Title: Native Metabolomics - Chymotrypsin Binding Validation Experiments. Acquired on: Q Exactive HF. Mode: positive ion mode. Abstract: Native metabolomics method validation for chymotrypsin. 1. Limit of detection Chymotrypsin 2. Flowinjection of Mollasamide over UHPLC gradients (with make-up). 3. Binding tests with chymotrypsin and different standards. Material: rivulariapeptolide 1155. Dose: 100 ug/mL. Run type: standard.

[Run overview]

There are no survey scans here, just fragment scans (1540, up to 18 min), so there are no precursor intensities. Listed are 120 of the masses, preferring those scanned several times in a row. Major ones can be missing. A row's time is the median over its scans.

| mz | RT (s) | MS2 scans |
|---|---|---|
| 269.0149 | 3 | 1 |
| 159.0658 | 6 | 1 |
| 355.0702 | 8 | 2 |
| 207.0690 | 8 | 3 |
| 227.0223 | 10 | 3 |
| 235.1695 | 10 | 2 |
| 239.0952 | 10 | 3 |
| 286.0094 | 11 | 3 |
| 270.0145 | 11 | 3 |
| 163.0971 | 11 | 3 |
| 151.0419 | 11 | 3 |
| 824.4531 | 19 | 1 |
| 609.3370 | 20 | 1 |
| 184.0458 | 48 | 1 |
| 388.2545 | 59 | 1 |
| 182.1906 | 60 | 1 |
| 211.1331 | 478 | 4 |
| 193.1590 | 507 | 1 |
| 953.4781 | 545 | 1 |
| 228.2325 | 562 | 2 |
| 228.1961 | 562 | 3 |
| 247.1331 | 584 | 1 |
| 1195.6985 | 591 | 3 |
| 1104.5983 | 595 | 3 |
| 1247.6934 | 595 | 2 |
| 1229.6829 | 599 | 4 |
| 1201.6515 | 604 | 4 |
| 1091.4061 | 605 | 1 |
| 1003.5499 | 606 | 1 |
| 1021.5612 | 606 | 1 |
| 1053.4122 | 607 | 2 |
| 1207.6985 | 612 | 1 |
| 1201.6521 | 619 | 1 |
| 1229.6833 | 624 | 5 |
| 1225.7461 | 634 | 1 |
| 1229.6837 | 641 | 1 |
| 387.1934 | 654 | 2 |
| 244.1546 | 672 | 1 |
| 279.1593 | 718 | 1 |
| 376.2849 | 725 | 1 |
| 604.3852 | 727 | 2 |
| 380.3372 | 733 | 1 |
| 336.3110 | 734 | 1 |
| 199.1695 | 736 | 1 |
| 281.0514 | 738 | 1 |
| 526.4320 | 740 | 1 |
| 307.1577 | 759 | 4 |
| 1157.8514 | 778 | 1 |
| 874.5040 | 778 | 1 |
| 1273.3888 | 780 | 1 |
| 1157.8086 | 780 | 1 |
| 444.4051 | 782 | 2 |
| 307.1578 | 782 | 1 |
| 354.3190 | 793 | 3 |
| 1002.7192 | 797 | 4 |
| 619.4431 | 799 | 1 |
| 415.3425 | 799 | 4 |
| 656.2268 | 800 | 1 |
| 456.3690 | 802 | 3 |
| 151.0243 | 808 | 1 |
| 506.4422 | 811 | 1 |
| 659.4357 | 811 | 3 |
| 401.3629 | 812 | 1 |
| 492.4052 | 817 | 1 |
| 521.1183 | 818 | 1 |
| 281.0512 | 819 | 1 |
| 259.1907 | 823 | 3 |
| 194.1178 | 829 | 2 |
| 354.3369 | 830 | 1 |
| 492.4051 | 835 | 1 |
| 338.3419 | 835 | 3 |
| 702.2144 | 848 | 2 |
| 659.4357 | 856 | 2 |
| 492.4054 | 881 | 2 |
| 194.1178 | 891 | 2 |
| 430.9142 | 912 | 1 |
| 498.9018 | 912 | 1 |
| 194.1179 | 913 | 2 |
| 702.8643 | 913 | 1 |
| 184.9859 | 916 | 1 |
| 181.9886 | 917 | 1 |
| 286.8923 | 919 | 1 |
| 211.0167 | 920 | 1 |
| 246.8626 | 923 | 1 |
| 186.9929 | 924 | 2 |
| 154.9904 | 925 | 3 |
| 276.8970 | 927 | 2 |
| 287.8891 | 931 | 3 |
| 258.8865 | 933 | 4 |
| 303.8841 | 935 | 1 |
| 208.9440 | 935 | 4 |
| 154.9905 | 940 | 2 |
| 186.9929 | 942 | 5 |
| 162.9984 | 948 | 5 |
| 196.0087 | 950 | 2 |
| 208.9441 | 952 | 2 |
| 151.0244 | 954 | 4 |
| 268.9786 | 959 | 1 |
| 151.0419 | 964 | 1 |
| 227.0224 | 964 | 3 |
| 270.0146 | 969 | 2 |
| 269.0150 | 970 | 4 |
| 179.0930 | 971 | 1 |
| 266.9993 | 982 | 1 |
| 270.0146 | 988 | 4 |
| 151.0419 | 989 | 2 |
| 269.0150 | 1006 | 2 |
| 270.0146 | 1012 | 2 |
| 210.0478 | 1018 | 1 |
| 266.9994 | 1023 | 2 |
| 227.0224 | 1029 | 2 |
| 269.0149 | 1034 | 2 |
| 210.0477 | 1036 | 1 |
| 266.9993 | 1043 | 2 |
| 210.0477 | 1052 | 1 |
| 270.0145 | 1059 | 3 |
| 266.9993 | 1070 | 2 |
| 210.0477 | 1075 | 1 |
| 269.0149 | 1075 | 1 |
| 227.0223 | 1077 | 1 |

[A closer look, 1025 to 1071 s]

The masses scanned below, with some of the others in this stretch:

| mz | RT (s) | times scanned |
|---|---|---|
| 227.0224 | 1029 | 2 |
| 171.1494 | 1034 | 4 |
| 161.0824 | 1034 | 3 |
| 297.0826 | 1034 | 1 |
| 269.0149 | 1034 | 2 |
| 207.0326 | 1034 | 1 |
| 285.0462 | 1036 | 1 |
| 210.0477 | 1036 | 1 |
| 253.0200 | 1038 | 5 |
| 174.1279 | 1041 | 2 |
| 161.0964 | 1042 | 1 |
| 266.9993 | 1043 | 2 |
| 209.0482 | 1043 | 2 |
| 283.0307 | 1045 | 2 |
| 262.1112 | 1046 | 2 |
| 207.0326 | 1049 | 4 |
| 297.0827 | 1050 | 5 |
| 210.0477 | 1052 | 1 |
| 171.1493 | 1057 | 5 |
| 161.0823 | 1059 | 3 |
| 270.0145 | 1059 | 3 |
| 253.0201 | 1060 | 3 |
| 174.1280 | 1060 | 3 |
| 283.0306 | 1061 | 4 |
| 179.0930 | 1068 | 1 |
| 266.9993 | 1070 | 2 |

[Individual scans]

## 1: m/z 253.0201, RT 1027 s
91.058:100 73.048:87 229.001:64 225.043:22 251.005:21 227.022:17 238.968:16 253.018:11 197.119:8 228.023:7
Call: Reads as iron adduct ion (FeC7H17O4S+).

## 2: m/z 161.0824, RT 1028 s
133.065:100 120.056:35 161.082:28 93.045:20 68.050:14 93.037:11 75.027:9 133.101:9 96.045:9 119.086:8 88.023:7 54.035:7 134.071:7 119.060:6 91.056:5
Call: Tentative composition C8H9N4+. A better scan would help confirm this.

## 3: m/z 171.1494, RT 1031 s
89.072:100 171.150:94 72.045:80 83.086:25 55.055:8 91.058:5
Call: Ion C9H19N2O+, likely [M+H]+ of C9H18N2O; structure open.
Peak formulas, by exact mass:
- 55.055 C4H7+
- 72.045 C3H6NO+ loss of C6H13N
- 83.086 C6H11+ loss of C3H8N2O
- 89.072 C3H9N2O+ loss of C6H10
- 171.150 C9H19N2O+ precursor
Structure candidates for C9H18N2O [M+H]+, most likely first:
- 3-Cyclohexyl-1,1-dimethylurea, CN(C)C(=O)NC1CCCCC1, p=14%
- not listed, p=86%

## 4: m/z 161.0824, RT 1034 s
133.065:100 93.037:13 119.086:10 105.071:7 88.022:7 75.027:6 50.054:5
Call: The ion is C8H9N4+. Much of the strong signal is not assigned to this ion.

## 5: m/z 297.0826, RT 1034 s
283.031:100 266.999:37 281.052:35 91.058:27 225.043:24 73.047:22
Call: Reads as iron adduct ion (FeC10H25O4S+).

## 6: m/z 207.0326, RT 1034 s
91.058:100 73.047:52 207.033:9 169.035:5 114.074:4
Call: Reads as metal adduct ion.

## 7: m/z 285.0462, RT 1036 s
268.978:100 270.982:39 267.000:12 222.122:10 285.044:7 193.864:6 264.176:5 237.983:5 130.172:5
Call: Reads as inorganic or metal-containing ion.

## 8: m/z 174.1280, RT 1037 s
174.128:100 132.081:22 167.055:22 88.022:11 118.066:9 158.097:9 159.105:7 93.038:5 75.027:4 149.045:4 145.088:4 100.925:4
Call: The ion is C12H16N+. A better scan would help confirm this.

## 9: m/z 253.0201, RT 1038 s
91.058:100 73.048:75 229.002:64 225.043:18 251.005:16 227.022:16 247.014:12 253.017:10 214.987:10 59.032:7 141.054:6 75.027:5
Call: Reads as iron adduct ion (FeC7H17O4S+).

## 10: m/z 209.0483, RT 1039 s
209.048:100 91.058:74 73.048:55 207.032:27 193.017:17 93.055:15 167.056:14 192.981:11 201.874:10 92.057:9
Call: Reads as metal adduct ion.

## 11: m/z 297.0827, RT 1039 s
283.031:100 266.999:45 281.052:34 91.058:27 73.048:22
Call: Reads as iron adduct ion (FeC10H25O4S+).

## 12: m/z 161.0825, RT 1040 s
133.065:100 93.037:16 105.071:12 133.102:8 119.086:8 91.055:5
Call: The ion is C8H9N4+. Much of the strong signal is not assigned to this ion.

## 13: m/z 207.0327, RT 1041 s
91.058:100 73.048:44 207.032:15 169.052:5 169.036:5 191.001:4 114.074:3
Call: Reads as metal adduct ion.

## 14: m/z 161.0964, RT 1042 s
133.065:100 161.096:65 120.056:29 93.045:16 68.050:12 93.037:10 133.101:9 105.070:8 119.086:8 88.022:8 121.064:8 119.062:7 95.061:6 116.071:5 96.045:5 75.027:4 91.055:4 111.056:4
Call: The ion is C11H13O+. A better scan would help confirm this.
Peak formulas, by exact mass:
- 91.055 C7H7+ loss of C4H6O
- 105.070 C8H9+ loss of C3H4O
- 119.086 C9H11+ loss of C2H2O
- 133.065 C9H9O+ loss of C2H4
- 133.101 C10H13+ loss of CO
- 161.096 C11H13O+ precursor

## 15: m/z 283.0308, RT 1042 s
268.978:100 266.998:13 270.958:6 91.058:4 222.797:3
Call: Reads as inorganic or metal-containing ion.

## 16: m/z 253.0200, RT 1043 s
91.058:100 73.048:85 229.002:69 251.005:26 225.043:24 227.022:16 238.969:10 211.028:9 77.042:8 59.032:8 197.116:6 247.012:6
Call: Reads as iron adduct ion (FeC7H17O4S+).

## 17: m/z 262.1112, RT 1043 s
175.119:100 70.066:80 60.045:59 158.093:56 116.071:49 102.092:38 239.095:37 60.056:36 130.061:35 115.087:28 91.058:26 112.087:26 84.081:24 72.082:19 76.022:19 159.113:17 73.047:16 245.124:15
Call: Low-mass fragments fit 116.071 C5H10NO2+, 102.092 C5H12NO+, 84.081 C5H10N+, 72.082 C4H10N+, 70.066 C4H8N+, 60.045 C2H6NO+. Often a marker: 84.081 (lysine or pipecolate immonium), 70.066 (proline immonium); isomers are possible.

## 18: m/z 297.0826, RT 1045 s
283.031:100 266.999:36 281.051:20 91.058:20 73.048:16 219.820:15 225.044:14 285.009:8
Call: Reads as iron adduct ion (FeC10H25O4S+).

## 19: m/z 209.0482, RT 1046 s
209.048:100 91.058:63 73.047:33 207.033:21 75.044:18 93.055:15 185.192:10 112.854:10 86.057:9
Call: Reads as siloxane background ion.

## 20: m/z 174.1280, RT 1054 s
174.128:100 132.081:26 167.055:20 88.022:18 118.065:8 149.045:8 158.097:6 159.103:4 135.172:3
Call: The ion is C12H16N+. A better scan would help confirm this.

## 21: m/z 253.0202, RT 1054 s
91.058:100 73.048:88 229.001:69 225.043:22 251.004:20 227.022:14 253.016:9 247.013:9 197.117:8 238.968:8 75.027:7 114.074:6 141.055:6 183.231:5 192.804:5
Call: Reads as iron adduct ion (FeC7H17O4S+).

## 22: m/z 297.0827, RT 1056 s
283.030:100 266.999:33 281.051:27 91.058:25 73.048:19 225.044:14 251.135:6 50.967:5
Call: Reads as iron adduct ion (FeC10H25O4S+).

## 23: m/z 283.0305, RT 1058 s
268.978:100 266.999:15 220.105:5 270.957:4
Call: Reads as inorganic or metal-containing ion.

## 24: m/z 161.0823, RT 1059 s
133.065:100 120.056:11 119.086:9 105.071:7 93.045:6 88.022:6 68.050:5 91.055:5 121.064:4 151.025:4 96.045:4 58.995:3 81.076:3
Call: Tentative composition C8H9N4+. Much of the strong signal is not assigned to this ion.

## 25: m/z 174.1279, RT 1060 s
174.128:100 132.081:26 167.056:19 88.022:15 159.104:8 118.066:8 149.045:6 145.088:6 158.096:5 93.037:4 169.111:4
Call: The ion is C12H16N+. A better scan would help confirm this.

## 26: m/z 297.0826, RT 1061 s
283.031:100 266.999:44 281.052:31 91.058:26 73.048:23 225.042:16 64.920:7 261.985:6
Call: Reads as iron adduct ion (FeC10H25O4S+).

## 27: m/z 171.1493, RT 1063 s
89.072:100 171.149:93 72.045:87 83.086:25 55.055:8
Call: Ion C9H19N2O+, likely [M+H]+ of C9H18N2O; structure open.
Peak formulas, by exact mass:
- 55.055 C4H7+
- 72.045 C3H6NO+ loss of C6H13N
- 83.086 C6H11+ loss of C3H8N2O
- 89.072 C3H9N2O+ loss of C6H10
- 171.149 C9H19N2O+ precursor
Structure candidates for C9H18N2O [M+H]+, most likely first:
- 3-Cyclohexyl-1,1-dimethylurea, CN(C)C(=O)NC1CCCCC1, p=14%
- not listed, p=86%

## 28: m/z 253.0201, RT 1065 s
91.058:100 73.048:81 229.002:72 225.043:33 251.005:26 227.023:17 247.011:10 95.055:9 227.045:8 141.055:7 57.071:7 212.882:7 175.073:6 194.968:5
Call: Reads as iron adduct ion (FeC7H17O4S+).

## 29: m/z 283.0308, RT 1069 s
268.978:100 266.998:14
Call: Reads as inorganic or metal-containing ion.

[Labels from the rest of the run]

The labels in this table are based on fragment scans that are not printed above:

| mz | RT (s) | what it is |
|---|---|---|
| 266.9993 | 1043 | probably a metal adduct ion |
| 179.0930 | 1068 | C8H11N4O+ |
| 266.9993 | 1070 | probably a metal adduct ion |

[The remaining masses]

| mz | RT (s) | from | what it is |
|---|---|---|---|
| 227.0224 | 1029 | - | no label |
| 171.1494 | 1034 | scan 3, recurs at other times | probably C9H18N2O [M+H]+ (perhaps background, or a peak's tail) |
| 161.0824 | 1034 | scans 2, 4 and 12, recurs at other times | tentatively C8H9N4+ (perhaps background, or a peak's tail) |
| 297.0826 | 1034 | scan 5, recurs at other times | probably an iron adduct ion (perhaps background, or a peak's tail) |
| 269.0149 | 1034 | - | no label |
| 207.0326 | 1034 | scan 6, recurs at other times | probably a metal adduct ion (perhaps background, or a peak's tail) |
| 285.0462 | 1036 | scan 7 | probably an inorganic or metal-containing ion |
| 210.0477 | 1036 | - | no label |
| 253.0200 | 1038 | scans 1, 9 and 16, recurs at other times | probably an iron adduct ion (perhaps background, or a peak's tail) |
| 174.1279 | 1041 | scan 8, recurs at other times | probably C12H16N+ (perhaps background, or a peak's tail) |
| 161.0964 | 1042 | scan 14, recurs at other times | probably C11H13O+ (perhaps background, or a peak's tail) |
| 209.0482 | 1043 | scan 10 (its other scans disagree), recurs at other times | probably a metal adduct ion (perhaps background, or a peak's tail) |
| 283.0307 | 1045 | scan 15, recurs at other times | probably an inorganic or metal-containing ion (perhaps background, or a peak's tail) |
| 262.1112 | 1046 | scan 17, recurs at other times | no label (perhaps background, or a peak's tail) |
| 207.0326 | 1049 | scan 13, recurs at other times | probably a metal adduct ion (perhaps background, or a peak's tail) |
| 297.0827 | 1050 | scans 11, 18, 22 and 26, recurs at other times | probably an iron adduct ion (perhaps background, or a peak's tail) |
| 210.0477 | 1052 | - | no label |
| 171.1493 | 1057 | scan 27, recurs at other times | probably C9H18N2O [M+H]+ (perhaps background, or a peak's tail) |
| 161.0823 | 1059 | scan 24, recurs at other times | tentatively C8H9N4+ (the spectrum may be mixed) (perhaps background, or a peak's tail) |
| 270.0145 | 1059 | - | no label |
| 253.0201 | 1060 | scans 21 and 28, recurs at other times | probably an iron adduct ion (perhaps background, or a peak's tail) |
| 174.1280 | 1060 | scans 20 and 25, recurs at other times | probably C12H16N+ (perhaps background, or a peak's tail) |
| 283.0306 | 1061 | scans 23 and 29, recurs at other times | probably an inorganic or metal-containing ion (perhaps background, or a peak's tail) |